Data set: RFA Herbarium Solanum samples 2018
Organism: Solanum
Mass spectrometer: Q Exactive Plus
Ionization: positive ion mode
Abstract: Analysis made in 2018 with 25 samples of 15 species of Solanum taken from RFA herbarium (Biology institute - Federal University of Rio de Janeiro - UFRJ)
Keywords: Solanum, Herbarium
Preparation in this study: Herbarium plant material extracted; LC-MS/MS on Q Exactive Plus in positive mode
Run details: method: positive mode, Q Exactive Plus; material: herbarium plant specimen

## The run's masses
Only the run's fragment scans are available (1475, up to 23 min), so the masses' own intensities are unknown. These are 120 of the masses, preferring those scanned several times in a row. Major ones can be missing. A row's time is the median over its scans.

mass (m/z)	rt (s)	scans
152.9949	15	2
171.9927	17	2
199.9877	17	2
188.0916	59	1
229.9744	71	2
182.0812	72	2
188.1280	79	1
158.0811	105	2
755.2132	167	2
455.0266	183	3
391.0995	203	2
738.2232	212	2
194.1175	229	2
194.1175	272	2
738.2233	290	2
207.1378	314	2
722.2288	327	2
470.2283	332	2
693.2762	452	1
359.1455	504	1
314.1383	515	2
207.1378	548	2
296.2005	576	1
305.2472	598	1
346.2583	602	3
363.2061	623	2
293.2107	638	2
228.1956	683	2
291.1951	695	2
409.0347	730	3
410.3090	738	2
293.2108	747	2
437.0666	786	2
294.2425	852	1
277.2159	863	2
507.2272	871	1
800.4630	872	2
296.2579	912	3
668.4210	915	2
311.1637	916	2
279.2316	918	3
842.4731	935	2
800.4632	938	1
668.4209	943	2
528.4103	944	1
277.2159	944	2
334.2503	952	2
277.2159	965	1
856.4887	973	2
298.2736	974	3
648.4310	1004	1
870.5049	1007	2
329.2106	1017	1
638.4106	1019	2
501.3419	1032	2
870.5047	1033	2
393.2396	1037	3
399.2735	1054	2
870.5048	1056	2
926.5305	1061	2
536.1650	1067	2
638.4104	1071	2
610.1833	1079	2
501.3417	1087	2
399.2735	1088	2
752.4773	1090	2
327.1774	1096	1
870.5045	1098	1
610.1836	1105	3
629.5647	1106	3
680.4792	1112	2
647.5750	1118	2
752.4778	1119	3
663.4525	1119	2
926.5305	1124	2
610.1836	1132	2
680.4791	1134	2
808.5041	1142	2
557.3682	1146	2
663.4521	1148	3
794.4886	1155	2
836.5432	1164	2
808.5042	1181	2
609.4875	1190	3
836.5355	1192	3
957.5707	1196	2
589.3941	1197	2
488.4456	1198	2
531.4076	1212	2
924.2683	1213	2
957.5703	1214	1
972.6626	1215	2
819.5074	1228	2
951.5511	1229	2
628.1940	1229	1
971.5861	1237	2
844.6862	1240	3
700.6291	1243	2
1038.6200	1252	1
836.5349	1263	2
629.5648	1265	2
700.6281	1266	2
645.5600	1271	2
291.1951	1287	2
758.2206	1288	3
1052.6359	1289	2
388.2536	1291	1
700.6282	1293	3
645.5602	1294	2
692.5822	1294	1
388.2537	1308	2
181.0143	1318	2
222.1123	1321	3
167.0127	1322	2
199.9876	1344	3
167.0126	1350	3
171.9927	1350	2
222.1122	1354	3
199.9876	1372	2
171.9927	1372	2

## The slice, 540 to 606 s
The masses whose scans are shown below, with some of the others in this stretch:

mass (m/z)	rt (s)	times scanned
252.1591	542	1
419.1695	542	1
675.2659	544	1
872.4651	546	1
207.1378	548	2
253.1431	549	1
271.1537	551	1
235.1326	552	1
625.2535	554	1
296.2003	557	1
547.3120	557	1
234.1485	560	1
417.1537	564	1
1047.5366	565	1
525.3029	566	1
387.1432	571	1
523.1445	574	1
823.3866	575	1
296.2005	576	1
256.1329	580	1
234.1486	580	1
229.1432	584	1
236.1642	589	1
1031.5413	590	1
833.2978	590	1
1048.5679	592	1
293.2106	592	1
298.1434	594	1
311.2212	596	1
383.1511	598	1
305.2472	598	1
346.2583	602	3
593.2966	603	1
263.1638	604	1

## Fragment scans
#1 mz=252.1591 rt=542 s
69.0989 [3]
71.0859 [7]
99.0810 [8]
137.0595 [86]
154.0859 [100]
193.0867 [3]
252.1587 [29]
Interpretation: Tentatively N-[2-(3,4-dihydroxyphenyl)ethyl]hexanamide, CCCCCC(=O)NCCc1ccc(O)c(O)c1 or a related isomer (C14H21NO3, [M+H]+). Confidence 0.53.
Peak assignments: m/z 252.1587 C14H22NO3+ (precursor) | m/z 154.0859 C8H12NO2+ loss of C6H10O | m/z 137.0595 C8H9O2+ | m/z 99.0810 C6H11O+ | m/z 71.0859 C5H11+
Chance of each structure for C14H21NO3 [M+H]+: N-[2-(3,4-dihydroxyphenyl)ethyl]hexanamide, CCCCCC(=O)NCCc1ccc(O)c(O)c1: 0.23 | other: 0.77

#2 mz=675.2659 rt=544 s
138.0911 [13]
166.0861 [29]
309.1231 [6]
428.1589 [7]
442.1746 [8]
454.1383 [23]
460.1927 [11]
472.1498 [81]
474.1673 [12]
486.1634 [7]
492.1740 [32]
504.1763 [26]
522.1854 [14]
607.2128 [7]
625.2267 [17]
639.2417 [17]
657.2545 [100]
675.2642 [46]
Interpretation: Ion C35H39N4O10+, likely [M+H]+ of C35H38N4O10; structure open. Confidence 0.99.
Peak assignments: m/z 675.2642 C35H39N4O10+ (precursor) | m/z 657.2545 C35H37N4O9+ loss of H2O | m/z 522.1854 C27H28N3O8+ | m/z 504.1763 C27H26N3O7+ | m/z 492.1740 C23H28N2O10+• | m/z 474.1673 C28H26O7+• | m/z 472.1498 C26H22N3O6+ | m/z 460.1927 C19H30N3O10+ | m/z 454.1383 C26H20N3O5+ | m/z 442.1746 C26H24N3O4+ | m/z 428.1589 C25H22N3O4+ | m/z 309.1231 C18H17N2O3+ | m/z 166.0861 C9H12NO2+ | m/z 138.0911 C8H12NO+

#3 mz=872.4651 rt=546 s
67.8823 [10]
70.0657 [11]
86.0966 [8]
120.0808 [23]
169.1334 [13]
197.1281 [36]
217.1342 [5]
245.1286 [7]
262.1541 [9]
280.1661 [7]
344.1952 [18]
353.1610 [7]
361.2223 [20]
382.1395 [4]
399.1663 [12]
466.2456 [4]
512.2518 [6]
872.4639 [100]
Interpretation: Fragments with one fitting formula: 169.1334 C9H17N2O+, 120.0808 C8H10N+, 86.0966 C5H12N+.

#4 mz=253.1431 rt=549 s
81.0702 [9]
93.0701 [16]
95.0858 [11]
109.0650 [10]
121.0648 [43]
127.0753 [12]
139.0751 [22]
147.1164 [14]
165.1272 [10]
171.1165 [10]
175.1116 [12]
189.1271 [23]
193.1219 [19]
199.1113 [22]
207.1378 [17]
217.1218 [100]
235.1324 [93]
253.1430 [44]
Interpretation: The ion is C14H21O4+. Confidence 1.00.
Peak assignments: m/z 253.1430 C14H21O4+ (precursor) | m/z 235.1324 C14H19O3+ loss of H2O | m/z 217.1218 C14H17O2+ loss of 2 H2O | m/z 207.1378 C13H19O2+ loss of CH2O2 | m/z 199.1113 C14H15O+ loss of 3 H2O | m/z 193.1219 C12H17O2+ loss of C2H4O2 | m/z 189.1271 C13H17O+ loss of CH2O2 + H2O | m/z 175.1116 C12H15O+ loss of C2H6O3 | m/z 171.1165 C13H15+ | m/z 165.1272 C11H17O+ loss of C3H4O3 | m/z 147.1164 C11H15+ | m/z 139.0751 C8H11O2+ | m/z 127.0753 C7H11O2+ | m/z 121.0648 C8H9O+ | m/z 109.0650 C7H9O+ | m/z 95.0858 C7H11+ | m/z 93.0701 C7H9+ | m/z 81.0702 C6H9+

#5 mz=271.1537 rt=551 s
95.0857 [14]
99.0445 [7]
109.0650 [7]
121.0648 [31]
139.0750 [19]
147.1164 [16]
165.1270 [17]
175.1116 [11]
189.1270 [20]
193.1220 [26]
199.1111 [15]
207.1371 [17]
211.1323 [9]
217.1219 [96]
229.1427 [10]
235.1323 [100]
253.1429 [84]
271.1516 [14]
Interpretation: The ion is C14H23O5+. Confidence 0.99.
Peak assignments: m/z 271.1516 C14H23O5+ (precursor) | m/z 253.1429 C14H21O4+ loss of H2O | m/z 235.1323 C14H19O3+ loss of 2 H2O | m/z 229.1427 C12H21O4+ loss of C2H2O | m/z 217.1219 C14H17O2+ loss of 3 H2O | m/z 211.1323 C12H19O3+ loss of C2H4O2 | m/z 207.1371 C13H19O2+ loss of CH2O2 + H2O | m/z 199.1111 C14H15O+ | m/z 193.1220 C12H17O2+ loss of C2H6O3 | m/z 189.1270 C13H17O+ | m/z 175.1116 C12H15O+ | m/z 165.1270 C11H17O+ | m/z 147.1164 C11H15+ | m/z 139.0750 C8H11O2+ | m/z 121.0648 C8H9O+ | m/z 109.0650 C7H9O+ | m/z 99.0445 C5H7O2+ | m/z 95.0857 C7H11+

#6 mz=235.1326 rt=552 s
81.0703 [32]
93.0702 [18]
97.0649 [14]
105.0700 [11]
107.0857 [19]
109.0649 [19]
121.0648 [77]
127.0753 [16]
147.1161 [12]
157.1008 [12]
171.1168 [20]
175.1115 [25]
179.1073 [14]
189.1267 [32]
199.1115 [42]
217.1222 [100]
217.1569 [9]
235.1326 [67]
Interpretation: The ion is C14H19O3+. Confidence 1.00.
Peak assignments: m/z 235.1326 C14H19O3+ (precursor) | m/z 217.1222 C14H17O2+ loss of H2O | m/z 199.1115 C14H15O+ loss of 2 H2O | m/z 189.1267 C13H17O+ loss of CH2O2 | m/z 179.1073 C11H15O2+ loss of C3H4O | m/z 175.1115 C12H15O+ loss of C2H4O2 | m/z 171.1168 C13H15+ loss of CH2O2 + H2O | m/z 157.1008 C12H13+ loss of C2H6O3 | m/z 147.1161 C11H15+ loss of C3H4O3 | m/z 127.0753 C7H11O2+ | m/z 121.0648 C8H9O+ | m/z 109.0649 C7H9O+ | m/z 107.0857 C8H11+ | m/z 105.0700 C8H9+ | m/z 97.0649 C6H9O+ | m/z 93.0702 C7H9+ | m/z 81.0703 C6H9+

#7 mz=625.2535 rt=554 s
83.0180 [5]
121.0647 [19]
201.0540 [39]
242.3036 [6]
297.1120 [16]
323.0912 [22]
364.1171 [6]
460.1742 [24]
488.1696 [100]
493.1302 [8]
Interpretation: Ion C36H37N2O8+, likely [M+H]+ of C36H36N2O8; structure open. Confidence 0.95.
Peak assignments: m/z 488.1696 C28H26NO7+ | m/z 460.1742 C27H26NO6+ | m/z 364.1171 C21H18NO5+ | m/z 323.0912 C19H15O5+ | m/z 297.1120 C18H17O4+ | m/z 201.0540 C12H9O3+ | m/z 121.0647 C8H9O+
Chance of each structure for C36H36N2O8 [M+H]+: Cannabisin D, COc1cc(C2c3cc(O)c(OC)cc3C=C(C(=O)NCCc3ccc(O)cc3)C2C(=O)NCCc2ccc(O)cc2)ccc1O: 0.10 | Grossamide or its isomer, COc1cc(C2Oc3c(OC)cc(C=CC(=O)NCCc4ccc(O)cc4)cc3C2C(=O)NCCc2ccc(O)cc2)ccc1O: 0.09 | Heliotropamide, COc1cc(C=C2C(=O)N(CCc3ccc(O)cc3)C(c3ccc(O)c(OC)c3)C2C(=O)NCCc2ccc(O)cc2)ccc1O: 0.05 | COc1cc(C=C(C(=O)NCCc2ccc(O)cc2)C(=Cc2ccc(O)c(OC)c2)C(=O)NCCc2ccc(O)cc2)ccc1O: 0.05 | COc1cc(C2c3cc(O)c(OC)cc3C(=CC(=O)NCCc3ccc(O)cc3)C2C(=O)NCCc2ccc(O)cc2)ccc1O: 0.05 | other: 0.66

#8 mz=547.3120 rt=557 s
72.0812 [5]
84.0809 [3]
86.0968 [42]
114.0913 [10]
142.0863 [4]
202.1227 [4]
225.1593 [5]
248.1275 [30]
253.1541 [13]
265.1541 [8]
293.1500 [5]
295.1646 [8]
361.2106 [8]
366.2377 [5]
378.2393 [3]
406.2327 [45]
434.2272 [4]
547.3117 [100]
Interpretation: Ion C28H43N4O7+, likely [M+H]+ of C28H42N4O7; structure open. Confidence 0.98. Likely class: Carboxylic acids and derivatives.
Peak assignments: m/z 547.3117 C28H43N4O7+ (precursor) | m/z 434.2272 C22H32N3O6+ | m/z 406.2327 C21H32N3O5+ | m/z 378.2393 C20H32N3O4+ | m/z 366.2377 C19H32N3O4+ | m/z 295.1646 C15H23N2O4+ | m/z 293.1500 C15H21N2O4+ | m/z 265.1541 C14H21N2O3+ | m/z 253.1541 C13H21N2O3+ | m/z 248.1275 C14H18NO3+ | m/z 225.1593 C12H21N2O2+ | m/z 202.1227 C13H16NO+ | m/z 142.0863 C7H12NO2+ | m/z 114.0913 C6H12NO+ | m/z 86.0968 C5H12N+ | m/z 84.0809 C5H10N+ | m/z 72.0812 C4H10N+
Chance of each structure for C28H42N4O7 [M+H]+: CC(=O)NC(C(=O)NC1C(=O)NC(CC(C)C)C(=O)NC(C(=O)O)Cc2ccc(cc2)OC1C(C)C)C(C)C (in silico): 0.11 | other: 0.89

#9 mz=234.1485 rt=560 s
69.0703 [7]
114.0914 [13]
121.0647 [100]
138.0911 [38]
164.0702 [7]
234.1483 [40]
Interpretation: The ion is C14H20NO2+. Confidence 1.00. Likely class: Phenols.
Peak assignments: m/z 234.1483 C14H20NO2+ (precursor) | m/z 164.0702 C9H10NO2+ loss of C5H10 | m/z 138.0911 C8H12NO+ loss of C6H8O | m/z 121.0647 C8H9O+ | m/z 114.0914 C6H12NO+ | m/z 69.0703 C5H9+

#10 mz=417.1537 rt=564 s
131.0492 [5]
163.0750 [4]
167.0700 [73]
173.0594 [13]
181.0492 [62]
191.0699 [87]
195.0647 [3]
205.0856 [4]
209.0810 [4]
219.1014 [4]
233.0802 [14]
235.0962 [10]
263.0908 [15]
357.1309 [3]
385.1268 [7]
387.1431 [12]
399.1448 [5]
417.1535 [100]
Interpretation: The ion is C22H25O8+. Confidence 1.00.
Peak assignments: m/z 417.1535 C22H25O8+ (precursor) | m/z 387.1431 C21H23O7+ loss of CH2O | m/z 385.1268 C21H21O7+ loss of CH4O | m/z 263.0908 C14H15O5+ | m/z 235.0962 C13H15O4+ | m/z 233.0802 C13H13O4+ | m/z 219.1014 C13H15O3+ | m/z 209.0810 C11H13O4+ | m/z 205.0856 C12H13O3+ | m/z 191.0699 C11H11O3+ | m/z 181.0492 C9H9O4+ | m/z 173.0594 C11H9O2+ | m/z 167.0700 C9H11O3+ | m/z 163.0750 C10H11O2+ | m/z 131.0492 C9H7O+

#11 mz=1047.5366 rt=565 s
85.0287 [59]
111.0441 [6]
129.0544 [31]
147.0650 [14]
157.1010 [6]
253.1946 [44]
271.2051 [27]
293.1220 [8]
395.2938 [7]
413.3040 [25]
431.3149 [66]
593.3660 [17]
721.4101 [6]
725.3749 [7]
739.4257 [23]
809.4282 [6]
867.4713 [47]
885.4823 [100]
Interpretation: [M+H-H2O]+ of C51H84O23; probably Protogracillin, CC(CCC1(O)OC2CC3C4CC=C5CC(OC6OC(CO)C(O)C(OC7OC(CO)C(O)C(O)C7O)C6OC6OC(C)C(O)C(O)C6O)CCC5(C)C4CCC3(C)C2C1C)COC1OC(CO)C(O)C(O)C1O or a near isomer. Confidence 0.82.
Peak assignments: m/z 885.4823 C45H73O17+ | m/z 867.4713 C45H71O16+ | m/z 739.4257 C39H63O13+ | m/z 725.3749 C37H57O14+ | m/z 431.3149 C27H43O4+ | m/z 413.3040 C27H41O3+ | m/z 395.2938 C27H39O2+ | m/z 293.1220 C12H21O8+ | m/z 271.2051 C19H27O+ | m/z 253.1946 C19H25+ | m/z 157.1010 C12H13+ | m/z 147.0650 C6H11O4+ | m/z 129.0544 C6H9O3+ | m/z 111.0441 C6H7O2+ | m/z 85.0287 C4H5O2+

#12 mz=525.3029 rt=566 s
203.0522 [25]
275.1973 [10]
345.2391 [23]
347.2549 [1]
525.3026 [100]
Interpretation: Ion C26H46NaO9+, likely [M+Na]+ of C26H46O9; structure open. Confidence 0.99. Likely class: Prenol lipids.
Peak assignments: m/z 525.3026 C26H46NaO9+ (precursor) | m/z 347.2549 C20H36NaO3+ | m/z 345.2391 C20H34NaO3+ | m/z 275.1973 C16H28NaO2+ | m/z 203.0522 C6H12NaO6+

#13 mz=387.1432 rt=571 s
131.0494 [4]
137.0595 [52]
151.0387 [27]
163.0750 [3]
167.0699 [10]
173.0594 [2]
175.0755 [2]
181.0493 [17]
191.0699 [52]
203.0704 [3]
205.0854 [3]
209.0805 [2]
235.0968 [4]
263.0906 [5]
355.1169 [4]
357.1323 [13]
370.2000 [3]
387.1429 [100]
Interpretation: The ion is C21H23O7+. Confidence 1.00.
Peak assignments: m/z 387.1429 C21H23O7+ (precursor) | m/z 357.1323 C20H21O6+ loss of CH2O | m/z 355.1169 C20H19O6+ loss of CH4O | m/z 263.0906 C14H15O5+ | m/z 235.0968 C13H15O4+ | m/z 209.0805 C11H13O4+ | m/z 205.0854 C12H13O3+ | m/z 203.0704 C12H11O3+ | m/z 191.0699 C11H11O3+ | m/z 181.0493 C9H9O4+ | m/z 175.0755 C11H11O2+ | m/z 173.0594 C11H9O2+ | m/z 167.0699 C9H11O3+ | m/z 163.0750 C10H11O2+ | m/z 151.0387 C8H7O3+ | m/z 137.0595 C8H9O2+ | m/z 131.0494 C9H7O+

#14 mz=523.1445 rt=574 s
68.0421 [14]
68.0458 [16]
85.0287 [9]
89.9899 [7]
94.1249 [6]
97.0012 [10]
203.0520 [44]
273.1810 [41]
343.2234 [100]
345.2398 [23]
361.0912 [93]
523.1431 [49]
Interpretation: Mass differences fit C6H10O5 to 361.0912. Fragments with one fitting formula: 85.0287 C4H5O2+.

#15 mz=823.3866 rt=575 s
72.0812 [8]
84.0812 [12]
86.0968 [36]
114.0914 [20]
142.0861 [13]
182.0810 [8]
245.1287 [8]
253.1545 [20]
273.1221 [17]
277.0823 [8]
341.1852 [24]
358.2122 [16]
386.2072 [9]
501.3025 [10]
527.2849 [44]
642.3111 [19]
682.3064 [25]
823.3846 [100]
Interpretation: Fragments with one fitting formula: 142.0861 C7H12NO2+, 114.0914 C6H12NO+, 86.0968 C5H12N+.

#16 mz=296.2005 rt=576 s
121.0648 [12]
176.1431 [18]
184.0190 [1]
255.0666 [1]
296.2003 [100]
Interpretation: The ion is C20H26NO+. Confidence 0.99.
Peak assignments: m/z 296.2003 C20H26NO+ (precursor) | m/z 176.1431 C12H18N+ | m/z 121.0648 C8H9O+

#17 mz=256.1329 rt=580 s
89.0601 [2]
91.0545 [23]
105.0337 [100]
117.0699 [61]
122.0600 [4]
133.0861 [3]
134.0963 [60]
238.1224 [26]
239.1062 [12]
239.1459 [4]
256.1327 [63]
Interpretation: Ion C16H18NO2+, likely [M+H]+ of C16H17NO2; structure open. Confidence 1.00. Likely class: Benzene and substituted derivatives.
Peak assignments: m/z 256.1327 C16H18NO2+ (precursor) | m/z 239.1062 C16H15O2+ loss of NH3 | m/z 238.1224 C16H16NO+ loss of H2O | m/z 134.0963 C9H12N+ | m/z 122.0600 C7H8NO+ | m/z 117.0699 C9H9+ | m/z 105.0337 C7H5O+ | m/z 91.0545 C7H7+
Chance of each structure for C16H17NO2 [M+H]+: N-Benzoyl-L-phenylalaninol, O=C(NC(CO)Cc1ccccc1)c1ccccc1: 0.42 | other: 0.58

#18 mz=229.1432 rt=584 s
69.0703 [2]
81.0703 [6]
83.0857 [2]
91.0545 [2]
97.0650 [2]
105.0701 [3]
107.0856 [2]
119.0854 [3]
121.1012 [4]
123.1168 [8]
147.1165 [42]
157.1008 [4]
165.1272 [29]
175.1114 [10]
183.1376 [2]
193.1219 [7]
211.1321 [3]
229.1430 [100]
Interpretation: Level 3: C12H20O4 | [M+H]+ | FA 12:2;O2 or isomer.
Peak assignments: m/z 229.1430 C12H21O4+ (precursor) | m/z 193.1219 C12H17O2+ loss of 2 H2O | m/z 183.1376 C11H19O2+ loss of CH2O2 | m/z 175.1114 C12H15O+ loss of 3 H2O | m/z 165.1272 C11H17O+ loss of CH2O2 + H2O | m/z 157.1008 C12H13+ | m/z 147.1165 C11H15+ | m/z 123.1168 C9H15+ | m/z 121.1012 C9H13+ | m/z 119.0854 C9H11+ | m/z 107.0856 C8H11+ | m/z 105.0701 C8H9+ | m/z 97.0650 C6H9O+ | m/z 91.0545 C7H7+ | m/z 83.0857 C6H11+ | m/z 81.0703 C6H9+ | m/z 69.0703 C5H9+

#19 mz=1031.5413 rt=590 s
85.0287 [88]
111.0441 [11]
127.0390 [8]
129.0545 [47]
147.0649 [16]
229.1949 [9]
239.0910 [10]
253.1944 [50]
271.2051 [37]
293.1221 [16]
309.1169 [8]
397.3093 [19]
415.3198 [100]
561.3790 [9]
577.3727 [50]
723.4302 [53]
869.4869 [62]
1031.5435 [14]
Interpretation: The ion is C51H83O21+. Confidence 1.00.
Peak assignments: m/z 1031.5435 C51H83O21+ (precursor) | m/z 869.4869 C45H73O16+ | m/z 723.4302 C39H63O12+ | m/z 577.3727 C33H53O8+ | m/z 415.3198 C27H43O3+ | m/z 397.3093 C27H41O2+ | m/z 309.1169 C12H21O9+ | m/z 293.1221 C12H21O8+ | m/z 271.2051 C19H27O+ | m/z 253.1944 C19H25+ | m/z 239.0910 C12H15O5+ | m/z 229.1949 C17H25+ | m/z 147.0649 C6H11O4+ | m/z 129.0545 C6H9O3+ | m/z 127.0390 C6H7O3+ | m/z 111.0441 C6H7O2+ | m/z 85.0287 C4H5O2+

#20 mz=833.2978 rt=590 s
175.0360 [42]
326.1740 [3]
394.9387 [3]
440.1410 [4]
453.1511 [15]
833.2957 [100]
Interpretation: Ion C42H50NaO16+, likely [M+Na]+ of C42H50O16; structure open. Confidence 0.84.
Peak assignments: m/z 833.2957 C42H50NaO16+ (precursor) | m/z 453.1511 C23H26NaO8+ | m/z 175.0360 C8H8NaO3+
Chance of each structure for C42H50O16 [M+Na]+: COc1cc(C(O)C(CO)Oc2c(OC)cc(C3OCC4C(c5cc(OC)c(OC(CO)C(O)c6ccc(O)c(OC)c6)c(OC)c5)OCC34)cc2OC)ccc1O: 0.22 | COc1cc(C(O)C(CO)Oc2ccc(C(O)C(CO)Oc3c(OC)cc(C4OCC5C(c6cc(OC)c(O)c(OC)c6)OCC45)cc3OC)cc2OC)ccc1O: 0.06 | COc1cc(C(O)C(CO)Oc2c(OC)cc(C(O)C(CO)Oc3c(OC)cc(C4Oc5c(OC)cc(C=CCO)cc5C4CO)cc3OC)cc2OC)ccc1O: 0.05 | COc1cc(C(O)C(CO)Oc2c(OC)cc(C3OCC4C(c5cc(OC)c(OC(CO)C(O)c6cccc(O)c6OC)c(OC)c5)OCC34)cc2OC)ccc1O: 0.04 | other: 0.63

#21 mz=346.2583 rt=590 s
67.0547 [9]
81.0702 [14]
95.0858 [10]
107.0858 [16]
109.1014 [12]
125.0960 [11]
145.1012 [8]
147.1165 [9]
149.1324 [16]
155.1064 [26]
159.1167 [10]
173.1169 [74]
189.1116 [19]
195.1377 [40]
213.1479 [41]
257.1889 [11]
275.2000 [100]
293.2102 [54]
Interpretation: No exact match. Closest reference: FA 18:1;O3 ([M+NH4]+ 348.2744), shifted by -2.0157 (-H2). So [M+NH4]+ of C18H32O5. The link is tentative.
Peak assignments: m/z 293.2102 C18H29O3+ loss of 2 H2O + NH3 | m/z 275.2000 C18H27O2+ | m/z 257.1889 C18H25O+ | m/z 213.1479 C12H21O3+ | m/z 173.1169 C9H17O3+ | m/z 159.1167 C12H15+ | m/z 155.1064 C9H15O2+ | m/z 149.1324 C11H17+ | m/z 147.1165 C11H15+ | m/z 145.1012 C11H13+ | m/z 125.0960 C8H13O+ | m/z 109.1014 C8H13+ | m/z 107.0858 C8H11+

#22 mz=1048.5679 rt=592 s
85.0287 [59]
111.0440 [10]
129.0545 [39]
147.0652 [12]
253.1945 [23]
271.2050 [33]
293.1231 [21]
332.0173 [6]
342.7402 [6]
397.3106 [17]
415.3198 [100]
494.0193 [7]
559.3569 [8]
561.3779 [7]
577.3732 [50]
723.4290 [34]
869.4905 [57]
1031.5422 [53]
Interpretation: [M+NH4]+ of C51H82O21; probably Pseudoprotodioscin, CC1=C(CCC(C)COC2OC(CO)C(O)C(O)C2O)OC2CC3C4CC=C5CC(OC6OC(CO)C(OC7OC(C)C(O)C(O)C7O)C(O)C6OC6OC(C)C(O)C(O)C6O)CCC5(C)C4CCC3(C)C12 or a near isomer. Confidence 0.88.
Peak assignments: m/z 1031.5422 C51H83O21+ loss of NH3 | m/z 869.4905 C45H73O16+ | m/z 723.4290 C39H63O12+ | m/z 577.3732 C33H53O8+ | m/z 494.0193 C19H12NO15+ | m/z 415.3198 C27H43O3+ | m/z 397.3106 C27H41O2+ | m/z 293.1231 C12H21O8+ | m/z 271.2050 C19H27O+ | m/z 253.1945 C19H25+ | m/z 147.0652 C6H11O4+ | m/z 129.0545 C6H9O3+ | m/z 111.0440 C6H7O2+ | m/z 85.0287 C4H5O2+
Chance of each structure for C51H82O21 [M+NH4]+: Pseudoprotodioscin, CC1=C(CCC(C)COC2OC(CO)C(O)C(O)C2O)OC2CC3C4CC=C5CC(OC6OC(CO)C(OC7OC(C)C(O)C(O)C7O)C(O)C6OC6OC(C)C(O)C(O)C6O)CCC5(C)C4CCC3(C)C12: 0.18 | CC1=C(CCC(C)COC2OC(CO)C(O)C(O)C2O)OC2CC3C4CC=C5CC(OC6OC(CO)C(O)C(OC7OC(C)C(O)C(O)C7O)C6OC6OC(C)C(O)C(O)C6O)CCC5(C)C4CCC3(C)C12: 0.06 | CC1=C(CCC(C)COC2C(O)OC(CO)C(O)C2O)OC2CC3C4CC=C5CC(OC6OC(CO)C(OC7OC(C)C(O)C(O)C7O)C(O)C6OC6OC(C)C(O)C(O)C6O)CCC5(C)C4CCC3(C)C12: 0.05 | other: 0.71

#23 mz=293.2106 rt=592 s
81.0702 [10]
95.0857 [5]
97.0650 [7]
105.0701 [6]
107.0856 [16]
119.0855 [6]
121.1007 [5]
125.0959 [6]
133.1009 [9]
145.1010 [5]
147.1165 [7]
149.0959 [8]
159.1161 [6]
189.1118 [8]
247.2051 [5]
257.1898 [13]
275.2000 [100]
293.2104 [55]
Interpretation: The ion is C18H29O3+. Confidence 0.99.
Peak assignments: m/z 293.2104 C18H29O3+ (precursor) | m/z 275.2000 C18H27O2+ loss of H2O | m/z 257.1898 C18H25O+ loss of 2 H2O | m/z 247.2051 C17H27O+ loss of CH2O2 | m/z 159.1161 C12H15+ | m/z 149.0959 C10H13O+ | m/z 147.1165 C11H15+ | m/z 145.1010 C11H13+ | m/z 133.1009 C10H13+ | m/z 125.0959 C8H13O+ | m/z 121.1007 C9H13+ | m/z 119.0855 C9H11+ | m/z 107.0856 C8H11+ | m/z 105.0701 C8H9+ | m/z 97.0650 C6H9O+ | m/z 95.0857 C7H11+ | m/z 81.0702 C6H9+

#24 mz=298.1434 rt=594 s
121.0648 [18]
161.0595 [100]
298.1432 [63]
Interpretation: The ion is C18H20NO3+. Confidence 1.00.
Peak assignments: m/z 298.1432 C18H20NO3+ (precursor) | m/z 161.0595 C10H9O2+ | m/z 121.0648 C8H9O+

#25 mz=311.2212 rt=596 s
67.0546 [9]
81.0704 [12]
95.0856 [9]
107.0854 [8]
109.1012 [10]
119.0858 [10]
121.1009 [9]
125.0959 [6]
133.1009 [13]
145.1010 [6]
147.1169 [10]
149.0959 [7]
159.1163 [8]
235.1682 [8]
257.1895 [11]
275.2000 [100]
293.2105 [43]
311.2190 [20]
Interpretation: The ion is C18H31O4+. Confidence 1.00.
Peak assignments: m/z 311.2190 C18H31O4+ (precursor) | m/z 293.2105 C18H29O3+ loss of H2O | m/z 275.2000 C18H27O2+ loss of 2 H2O | m/z 257.1895 C18H25O+ loss of 3 H2O | m/z 235.1682 C15H23O2+ loss of C3H8O2 | m/z 159.1163 C12H15+ | m/z 149.0959 C10H13O+ | m/z 147.1169 C11H15+ | m/z 145.1010 C11H13+ | m/z 133.1009 C10H13+ | m/z 125.0959 C8H13O+ | m/z 121.1009 C9H13+ | m/z 119.0858 C9H11+ | m/z 109.1012 C8H13+ | m/z 107.0854 C8H11+ | m/z 95.0856 C7H11+ | m/z 81.0704 C6H9+ | m/z 67.0546 C5H7+

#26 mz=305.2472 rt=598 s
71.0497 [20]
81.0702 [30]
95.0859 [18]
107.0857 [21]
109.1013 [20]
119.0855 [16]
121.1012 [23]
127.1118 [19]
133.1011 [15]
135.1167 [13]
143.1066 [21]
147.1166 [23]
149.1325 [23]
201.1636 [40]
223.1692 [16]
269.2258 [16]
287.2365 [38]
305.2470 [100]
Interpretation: The ion is C20H33O2+. Confidence 1.00.
Peak assignments: m/z 305.2470 C20H33O2+ (precursor) | m/z 287.2365 C20H31O+ loss of H2O | m/z 269.2258 C20H29+ loss of 2 H2O | m/z 223.1692 C14H23O2+ loss of C6H10 | m/z 201.1636 C15H21+ | m/z 149.1325 C11H17+ | m/z 147.1166 C11H15+ | m/z 143.1066 C8H15O2+ | m/z 135.1167 C10H15+ | m/z 133.1011 C10H13+ | m/z 127.1118 C8H15O+ | m/z 121.1012 C9H13+ | m/z 119.0855 C9H11+ | m/z 109.1013 C8H13+ | m/z 107.0857 C8H11+ | m/z 95.0859 C7H11+ | m/z 81.0702 C6H9+ | m/z 71.0497 C4H7O+

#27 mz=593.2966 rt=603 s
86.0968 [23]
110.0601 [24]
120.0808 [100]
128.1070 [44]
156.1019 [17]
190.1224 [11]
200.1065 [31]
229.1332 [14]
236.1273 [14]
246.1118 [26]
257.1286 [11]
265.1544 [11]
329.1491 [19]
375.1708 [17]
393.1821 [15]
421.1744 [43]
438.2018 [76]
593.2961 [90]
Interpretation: Ion C32H41N4O7+, likely [M+H]+ of C32H40N4O7; structure open. Confidence 0.93.
Peak assignments: m/z 593.2961 C32H41N4O7+ (precursor) | m/z 438.2018 C24H28N3O5+ | m/z 421.1744 C24H25N2O5+ | m/z 375.1708 C23H23N2O3+ | m/z 329.1491 C18H21N2O4+ | m/z 265.1544 C14H21N2O3+ | m/z 257.1286 C15H17N2O2+ | m/z 246.1118 C14H16NO3+ | m/z 236.1273 C13H18NO3+ | m/z 229.1332 C14H17N2O+ | m/z 200.1065 C13H14NO+ | m/z 190.1224 C12H16NO+ | m/z 156.1019 C8H14NO2+ | m/z 128.1070 C7H14NO+ | m/z 120.0808 C8H10N+ | m/z 110.0601 C6H8NO+ | m/z 86.0968 C5H12N+

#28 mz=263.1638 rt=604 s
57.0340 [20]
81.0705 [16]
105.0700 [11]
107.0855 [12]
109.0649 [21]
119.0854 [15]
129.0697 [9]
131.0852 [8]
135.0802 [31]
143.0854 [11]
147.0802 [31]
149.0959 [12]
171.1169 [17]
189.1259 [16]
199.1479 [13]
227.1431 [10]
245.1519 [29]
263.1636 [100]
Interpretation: The ion is C16H23O3+. Confidence 1.00.
Peak assignments: m/z 263.1636 C16H23O3+ (precursor) | m/z 227.1431 C16H19O+ loss of 2 H2O | m/z 199.1479 C15H19+ loss of CH2O2 + H2O | m/z 171.1169 C13H15+ loss of C3H8O3 | m/z 149.0959 C10H13O+ | m/z 147.0802 C10H11O+ | m/z 143.0854 C11H11+ | m/z 135.0802 C9H11O+ | m/z 131.0852 C10H11+ | m/z 129.0697 C10H9+ | m/z 119.0854 C9H11+ | m/z 109.0649 C7H9O+ | m/z 107.0855 C8H11+ | m/z 105.0700 C8H9+ | m/z 81.0705 C6H9+ | m/z 57.0340 C3H5O+

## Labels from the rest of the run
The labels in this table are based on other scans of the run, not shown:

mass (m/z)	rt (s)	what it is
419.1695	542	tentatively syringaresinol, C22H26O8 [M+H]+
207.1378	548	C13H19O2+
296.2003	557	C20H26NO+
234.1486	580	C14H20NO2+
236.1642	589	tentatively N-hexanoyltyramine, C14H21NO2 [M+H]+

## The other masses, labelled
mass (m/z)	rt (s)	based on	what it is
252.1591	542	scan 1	tentatively N-[2-(3,4-dihydroxyphenyl)ethyl]hexanamide or an isomer, C14H21NO3 [M+H]+
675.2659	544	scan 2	probably C35H38N4O10 [M+H]+
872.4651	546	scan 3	unknown
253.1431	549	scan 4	C14H21O4+
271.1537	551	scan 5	C14H23O5+
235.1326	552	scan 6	C14H19O3+
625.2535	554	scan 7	probably C36H36N2O8 [M+H]+
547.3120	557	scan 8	probably C28H42N4O7 [M+H]+
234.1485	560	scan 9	C14H20NO2+
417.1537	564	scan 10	C22H25O8+
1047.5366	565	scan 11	likely Protogracillin or an isomer, C51H84O23 [M+H-H2O]+
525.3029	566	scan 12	probably C26H46O9 [M+Na]+
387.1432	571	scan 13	C21H23O7+
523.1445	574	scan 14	unknown
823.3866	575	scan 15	unknown
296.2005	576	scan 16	C20H26NO+
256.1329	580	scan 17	probably C16H17NO2 [M+H]+
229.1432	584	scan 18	tentatively FA 12:2;O2 or an isomer, C12H20O4 [M+H]+
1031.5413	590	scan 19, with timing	probably [M+H]+ of the molecule that gives 1048.5679 (likely Pseudoprotodioscin or an isomer)
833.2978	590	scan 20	probably C42H50O16 [M+Na]+
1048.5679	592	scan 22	likely Pseudoprotodioscin or an isomer, C51H82O21 [M+NH4]+
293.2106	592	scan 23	C18H29O3+
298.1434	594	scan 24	C18H20NO3+
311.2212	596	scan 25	C18H31O4+
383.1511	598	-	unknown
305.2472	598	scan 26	C20H33O2+
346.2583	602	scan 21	probably C18H32O5 [M+NH4]+
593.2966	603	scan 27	probably C32H40N4O7 [M+H]+
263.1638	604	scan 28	C16H23O3+

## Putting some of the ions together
- At 592 s, 2 masses probably come from one molecule, likely Pseudoprotodioscin or an isomer (C51H82O21): 1048.5679 [M+NH4]+ and 1031.5413 [M+H]+.